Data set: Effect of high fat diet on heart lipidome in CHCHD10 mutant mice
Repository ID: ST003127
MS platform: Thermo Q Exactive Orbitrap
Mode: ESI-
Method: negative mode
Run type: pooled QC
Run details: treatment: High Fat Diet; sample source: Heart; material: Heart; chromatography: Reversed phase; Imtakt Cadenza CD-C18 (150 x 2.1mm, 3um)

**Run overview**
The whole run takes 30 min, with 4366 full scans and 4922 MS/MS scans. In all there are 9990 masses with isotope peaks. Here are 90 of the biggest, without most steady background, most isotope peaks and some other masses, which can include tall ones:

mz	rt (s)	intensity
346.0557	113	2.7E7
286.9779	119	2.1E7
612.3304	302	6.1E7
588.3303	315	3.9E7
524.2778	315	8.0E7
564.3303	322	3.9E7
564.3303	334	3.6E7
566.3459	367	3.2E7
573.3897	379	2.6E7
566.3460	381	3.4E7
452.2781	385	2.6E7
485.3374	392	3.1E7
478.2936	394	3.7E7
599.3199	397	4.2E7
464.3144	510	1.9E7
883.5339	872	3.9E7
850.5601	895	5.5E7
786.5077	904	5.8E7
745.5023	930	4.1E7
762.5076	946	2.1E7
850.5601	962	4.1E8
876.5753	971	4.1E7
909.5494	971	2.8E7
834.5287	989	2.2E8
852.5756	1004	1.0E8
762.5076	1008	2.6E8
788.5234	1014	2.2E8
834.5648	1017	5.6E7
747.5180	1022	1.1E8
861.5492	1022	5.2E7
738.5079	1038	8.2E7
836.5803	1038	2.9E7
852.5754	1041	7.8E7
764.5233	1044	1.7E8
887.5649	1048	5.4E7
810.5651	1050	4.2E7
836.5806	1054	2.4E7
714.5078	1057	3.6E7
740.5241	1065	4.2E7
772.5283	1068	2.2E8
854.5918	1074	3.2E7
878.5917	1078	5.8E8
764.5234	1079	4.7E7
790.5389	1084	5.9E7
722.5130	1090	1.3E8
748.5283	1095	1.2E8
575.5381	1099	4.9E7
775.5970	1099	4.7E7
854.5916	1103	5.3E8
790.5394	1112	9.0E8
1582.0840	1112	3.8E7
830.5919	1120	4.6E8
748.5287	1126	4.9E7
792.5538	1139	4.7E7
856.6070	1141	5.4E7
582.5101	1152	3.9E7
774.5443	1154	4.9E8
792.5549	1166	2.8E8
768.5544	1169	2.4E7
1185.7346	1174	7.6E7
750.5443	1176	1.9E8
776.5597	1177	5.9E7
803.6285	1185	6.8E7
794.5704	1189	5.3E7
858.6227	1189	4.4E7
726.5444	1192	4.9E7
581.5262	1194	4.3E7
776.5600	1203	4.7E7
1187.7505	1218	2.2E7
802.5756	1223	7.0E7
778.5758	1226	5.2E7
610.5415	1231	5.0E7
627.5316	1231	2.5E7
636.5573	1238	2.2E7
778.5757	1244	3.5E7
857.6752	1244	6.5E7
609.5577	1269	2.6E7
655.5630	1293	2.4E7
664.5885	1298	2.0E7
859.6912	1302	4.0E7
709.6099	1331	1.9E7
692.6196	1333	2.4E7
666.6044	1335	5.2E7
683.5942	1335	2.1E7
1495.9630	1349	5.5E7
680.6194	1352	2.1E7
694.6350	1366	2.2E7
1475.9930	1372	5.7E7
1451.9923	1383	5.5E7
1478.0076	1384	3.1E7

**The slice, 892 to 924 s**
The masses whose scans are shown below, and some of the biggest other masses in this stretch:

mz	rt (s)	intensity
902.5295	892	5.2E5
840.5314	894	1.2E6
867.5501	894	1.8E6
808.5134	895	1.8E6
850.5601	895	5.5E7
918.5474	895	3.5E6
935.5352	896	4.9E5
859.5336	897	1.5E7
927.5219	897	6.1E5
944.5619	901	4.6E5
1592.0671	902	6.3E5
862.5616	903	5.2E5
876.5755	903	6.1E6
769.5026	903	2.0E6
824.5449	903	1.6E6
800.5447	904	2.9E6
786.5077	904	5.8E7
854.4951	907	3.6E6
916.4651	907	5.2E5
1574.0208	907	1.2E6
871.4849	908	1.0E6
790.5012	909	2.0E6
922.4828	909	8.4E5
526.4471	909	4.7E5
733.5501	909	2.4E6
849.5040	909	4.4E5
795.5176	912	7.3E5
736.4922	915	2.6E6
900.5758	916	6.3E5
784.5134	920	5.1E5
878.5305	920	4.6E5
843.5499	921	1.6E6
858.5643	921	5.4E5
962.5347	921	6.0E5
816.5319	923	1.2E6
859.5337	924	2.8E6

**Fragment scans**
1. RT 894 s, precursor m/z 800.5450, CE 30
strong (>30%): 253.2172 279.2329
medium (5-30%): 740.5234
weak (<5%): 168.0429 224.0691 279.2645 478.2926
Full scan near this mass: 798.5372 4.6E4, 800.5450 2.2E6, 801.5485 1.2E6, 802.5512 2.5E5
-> Fragments are those of a phosphatidylcholine. Mass fits PC 16:1_18:2, C42H78NO8P, as [M+HCOO]-.

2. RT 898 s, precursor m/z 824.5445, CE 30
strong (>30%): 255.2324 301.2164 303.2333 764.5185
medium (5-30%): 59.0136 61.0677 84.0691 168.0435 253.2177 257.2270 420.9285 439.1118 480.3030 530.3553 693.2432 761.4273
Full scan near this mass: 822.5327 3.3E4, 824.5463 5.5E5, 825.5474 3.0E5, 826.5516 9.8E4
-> [M+HCOO]- of PC 36:5, C44H78NO8P.

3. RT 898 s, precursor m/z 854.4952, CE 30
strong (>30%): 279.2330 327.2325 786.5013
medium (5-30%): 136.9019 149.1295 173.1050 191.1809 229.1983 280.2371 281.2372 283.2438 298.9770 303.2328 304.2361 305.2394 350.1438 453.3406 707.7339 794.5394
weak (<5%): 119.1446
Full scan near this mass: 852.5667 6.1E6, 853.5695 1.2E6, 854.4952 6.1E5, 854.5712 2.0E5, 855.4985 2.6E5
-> [M-H+HCOONa]- of PE 40:8, C45H74NO8P. This ion alone may not settle the call.

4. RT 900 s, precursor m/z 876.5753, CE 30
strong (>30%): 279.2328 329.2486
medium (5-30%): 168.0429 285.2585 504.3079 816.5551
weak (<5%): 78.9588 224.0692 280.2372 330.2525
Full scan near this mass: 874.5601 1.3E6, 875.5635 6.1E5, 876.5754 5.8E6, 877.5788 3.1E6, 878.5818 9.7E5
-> Lipid: PC 18:2_22:5 (C48H82NO8P, [M+HCOO]-).

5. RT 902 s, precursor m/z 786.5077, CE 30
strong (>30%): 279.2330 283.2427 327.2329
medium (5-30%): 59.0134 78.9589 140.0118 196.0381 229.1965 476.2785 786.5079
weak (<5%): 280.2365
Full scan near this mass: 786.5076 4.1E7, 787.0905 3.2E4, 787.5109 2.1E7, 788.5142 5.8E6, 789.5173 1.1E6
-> Elutes with scan 3, and the two masses fit one molecule, C45H74NO8P, as [M-H+HCOONa]- there and [M-H]- here. Level 3: PE 18:2_22:6 | C45H74NO8P | [M-H]-.

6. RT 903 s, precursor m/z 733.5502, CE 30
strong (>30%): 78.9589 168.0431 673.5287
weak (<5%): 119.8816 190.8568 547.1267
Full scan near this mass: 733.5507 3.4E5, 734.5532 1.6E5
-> SM 33:1;O2, C38H77N2O6P, [M+HCOO]-; sphingomyelin by its class-specific fragments.

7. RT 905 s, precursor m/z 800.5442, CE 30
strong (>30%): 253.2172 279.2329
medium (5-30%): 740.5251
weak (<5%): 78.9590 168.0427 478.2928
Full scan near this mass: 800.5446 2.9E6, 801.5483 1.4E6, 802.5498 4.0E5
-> Assigned ions: 740.5251 C41H75NO8P-, 279.2329 C18H31O2-, 253.2172 C16H29O2-. PC 16:1_18:2, C42H78NO8P, [M+HCOO]-; phosphatidylcholine by its class-specific fragments.

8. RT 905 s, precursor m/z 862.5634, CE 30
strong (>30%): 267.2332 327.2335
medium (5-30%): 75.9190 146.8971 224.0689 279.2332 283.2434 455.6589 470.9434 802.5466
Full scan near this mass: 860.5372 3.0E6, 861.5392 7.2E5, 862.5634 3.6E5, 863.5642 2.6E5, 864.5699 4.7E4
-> C48H81NO10P-; most likely C47H80NO8P as [M+HCOO]-. No structure assigned.

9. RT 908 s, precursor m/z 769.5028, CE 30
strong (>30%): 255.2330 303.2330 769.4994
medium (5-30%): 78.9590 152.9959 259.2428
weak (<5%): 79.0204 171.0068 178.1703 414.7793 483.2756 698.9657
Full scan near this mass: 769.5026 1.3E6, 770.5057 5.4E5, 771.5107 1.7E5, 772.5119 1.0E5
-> Fragments are those of a phosphatidylglycerol (or its isomer BMP). Mass fits PG 16:0_20:4, C42H75O10P, as [M-H]-.

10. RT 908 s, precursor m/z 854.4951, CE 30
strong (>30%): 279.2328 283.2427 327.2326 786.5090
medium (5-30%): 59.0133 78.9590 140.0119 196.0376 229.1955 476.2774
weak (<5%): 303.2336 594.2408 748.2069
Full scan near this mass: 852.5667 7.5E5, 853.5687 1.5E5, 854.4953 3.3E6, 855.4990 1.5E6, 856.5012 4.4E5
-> [M-H+HCOONa]- of PE 40:8, C45H74NO8P. This ion alone may not settle the call.

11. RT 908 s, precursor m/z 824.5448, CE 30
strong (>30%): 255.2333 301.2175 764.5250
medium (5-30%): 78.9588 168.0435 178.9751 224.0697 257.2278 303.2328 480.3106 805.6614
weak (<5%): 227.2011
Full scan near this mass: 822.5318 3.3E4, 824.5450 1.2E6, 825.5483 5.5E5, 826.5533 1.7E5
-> PC 16:0_20:5, C44H78NO8P, [M+HCOO]-; phosphatidylcholine by its class-specific fragments.

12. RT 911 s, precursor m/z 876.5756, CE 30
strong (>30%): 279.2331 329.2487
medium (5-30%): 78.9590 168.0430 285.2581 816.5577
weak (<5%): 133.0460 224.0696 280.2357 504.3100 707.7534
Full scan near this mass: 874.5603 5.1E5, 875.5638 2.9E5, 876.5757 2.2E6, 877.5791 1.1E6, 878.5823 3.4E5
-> The fragments point to phosphatidylcholine: PC 18:2_22:5, C48H82NO8P, [M+HCOO]-.

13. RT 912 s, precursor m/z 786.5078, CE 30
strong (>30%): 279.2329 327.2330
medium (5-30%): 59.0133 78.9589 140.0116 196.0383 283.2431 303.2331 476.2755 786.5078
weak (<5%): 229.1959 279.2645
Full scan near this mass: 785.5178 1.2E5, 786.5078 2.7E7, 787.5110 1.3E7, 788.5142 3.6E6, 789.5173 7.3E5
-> This mass peaks at the same time as that of scan 3, and together they fit one molecule, C45H74NO8P, as [M-H+HCOONa]- there and [M-H]- here. [M-H]- of PE 18:2_22:6, C45H74NO8P (rule-based lipid annotation).

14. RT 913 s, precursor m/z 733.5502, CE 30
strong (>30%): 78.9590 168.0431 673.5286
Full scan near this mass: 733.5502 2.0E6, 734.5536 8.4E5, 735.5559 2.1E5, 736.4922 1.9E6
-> sphingomyelin; SM 33:1;O2; C38H77N2O6P; [M+HCOO]-.

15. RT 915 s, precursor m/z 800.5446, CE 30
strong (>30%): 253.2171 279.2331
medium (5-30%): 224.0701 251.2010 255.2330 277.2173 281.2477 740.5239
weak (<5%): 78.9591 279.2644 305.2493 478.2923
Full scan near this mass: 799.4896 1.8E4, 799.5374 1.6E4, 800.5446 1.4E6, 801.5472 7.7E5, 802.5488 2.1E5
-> [M+HCOO]- of PC 16:1_18:2, C42H78NO8P (rule-based lipid annotation).

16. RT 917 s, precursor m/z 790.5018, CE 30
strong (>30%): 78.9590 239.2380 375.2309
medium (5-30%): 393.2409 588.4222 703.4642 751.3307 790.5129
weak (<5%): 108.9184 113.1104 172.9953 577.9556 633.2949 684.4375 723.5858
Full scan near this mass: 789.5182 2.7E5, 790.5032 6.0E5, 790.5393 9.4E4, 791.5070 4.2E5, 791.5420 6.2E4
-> Ion formula C44H73NO9P-; adduct and structure open.

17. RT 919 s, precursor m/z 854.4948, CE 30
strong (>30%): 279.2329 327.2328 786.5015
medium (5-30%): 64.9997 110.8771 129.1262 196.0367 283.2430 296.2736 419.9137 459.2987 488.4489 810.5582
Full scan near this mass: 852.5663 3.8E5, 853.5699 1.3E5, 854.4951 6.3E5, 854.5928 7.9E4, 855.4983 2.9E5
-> [M-H+HCOONa]- of PE 40:8, C45H74NO8P. This ion alone may not settle the call.

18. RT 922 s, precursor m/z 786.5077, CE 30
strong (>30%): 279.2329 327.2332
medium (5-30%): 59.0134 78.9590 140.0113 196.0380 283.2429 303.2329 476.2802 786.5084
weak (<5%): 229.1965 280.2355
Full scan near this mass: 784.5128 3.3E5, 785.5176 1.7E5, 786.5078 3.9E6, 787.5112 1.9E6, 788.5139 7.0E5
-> This mass peaks at the same time as that of scan 3, and together they fit one molecule, C45H74NO8P, as [M-H+HCOONa]- there and [M-H]- here. phosphatidylethanolamine; PE 18:2_22:6; C45H74NO8P; [M-H]-.

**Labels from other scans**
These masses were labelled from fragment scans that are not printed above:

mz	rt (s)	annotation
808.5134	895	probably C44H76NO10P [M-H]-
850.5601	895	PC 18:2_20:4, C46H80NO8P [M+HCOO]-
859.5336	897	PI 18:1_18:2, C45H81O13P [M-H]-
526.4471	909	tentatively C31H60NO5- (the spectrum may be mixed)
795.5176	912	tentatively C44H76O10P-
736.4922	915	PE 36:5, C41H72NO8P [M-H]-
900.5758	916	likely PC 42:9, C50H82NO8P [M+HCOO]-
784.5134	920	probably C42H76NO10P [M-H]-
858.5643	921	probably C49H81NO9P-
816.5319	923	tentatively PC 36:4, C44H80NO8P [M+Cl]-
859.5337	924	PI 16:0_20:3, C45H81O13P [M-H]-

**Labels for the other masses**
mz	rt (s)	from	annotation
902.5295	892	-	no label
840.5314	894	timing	probably [M+Cl]- of the molecule that gives 850.5601 (PC 18:2_20:4)
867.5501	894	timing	probably [M+NO3]- of the molecule that gives 850.5601 (PC 18:2_20:4)
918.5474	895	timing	probably [M+HCOO+HCOONa]- of the molecule that gives 850.5601 (PC 18:2_20:4)
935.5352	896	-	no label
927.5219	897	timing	probably [M-H+HCOONa]- of the molecule that gives 859.5336 (PI 18:1_18:2)
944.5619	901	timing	probably [M+HCOO+HCOONa]- of the molecule that gives 876.5755 (PC 18:2_22:5)
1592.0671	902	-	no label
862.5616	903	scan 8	probably C47H80NO8P [M+HCOO]-
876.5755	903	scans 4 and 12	PC 18:2_22:5, C48H82NO8P [M+HCOO]-
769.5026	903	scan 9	PG 16:0_20:4 or its isomer BMP, C42H75O10P [M-H]-
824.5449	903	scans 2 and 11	PC 36:5, C44H78NO8P [M+HCOO]-
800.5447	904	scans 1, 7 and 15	PC 16:1_18:2, C42H78NO8P [M+HCOO]-
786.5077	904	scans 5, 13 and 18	PE 18:2_22:6, C45H74NO8P [M-H]-
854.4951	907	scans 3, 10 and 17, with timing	probably [M-H+HCOONa]- of the molecule that gives 786.5077 (PE 18:2_22:6)
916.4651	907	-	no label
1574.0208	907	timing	probably [2M-H]- of the molecule that gives 786.5077 (PE 18:2_22:6)
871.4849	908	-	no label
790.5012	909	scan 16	C44H73NO9P-
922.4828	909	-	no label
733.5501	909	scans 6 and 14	SM 33:1;O2, C38H77N2O6P [M+HCOO]-
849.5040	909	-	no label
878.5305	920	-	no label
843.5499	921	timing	probably [M+NO3]- of the molecule that gives 816.5319 (tentatively PC 36:4)
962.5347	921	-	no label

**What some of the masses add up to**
- At 895 s, 4 masses probably come from one molecule, PC 18:2_20:4 (C46H80NO8P): 850.5601 [M+HCOO]-, 840.5314 [M+Cl]-, 867.5501 [M+NO3]- and 918.5474 [M+HCOO+HCOONa]-.
- At 897 s, 2 masses probably come from one molecule, PI 18:1_18:2 (C45H81O13P): 859.5336 [M-H]- and 927.5219 [M-H+HCOONa]-.
- At 903 s, 2 masses probably come from one molecule, PC 18:2_22:5 (C48H82NO8P): 876.5755 [M+HCOO]- and 944.5619 [M+HCOO+HCOONa]-.
- At 904 s, 3 masses probably come from one molecule, PE 18:2_22:6 (C45H74NO8P): 786.5077 [M-H]-, 854.4951 [M-H+HCOONa]- and 1574.0208 [2M-H]-.
- At 923 s, 2 masses probably come from one molecule, tentatively PC 36:4 (C44H80NO8P): 816.5319 [M+Cl]- and 843.5499 [M+NO3]-.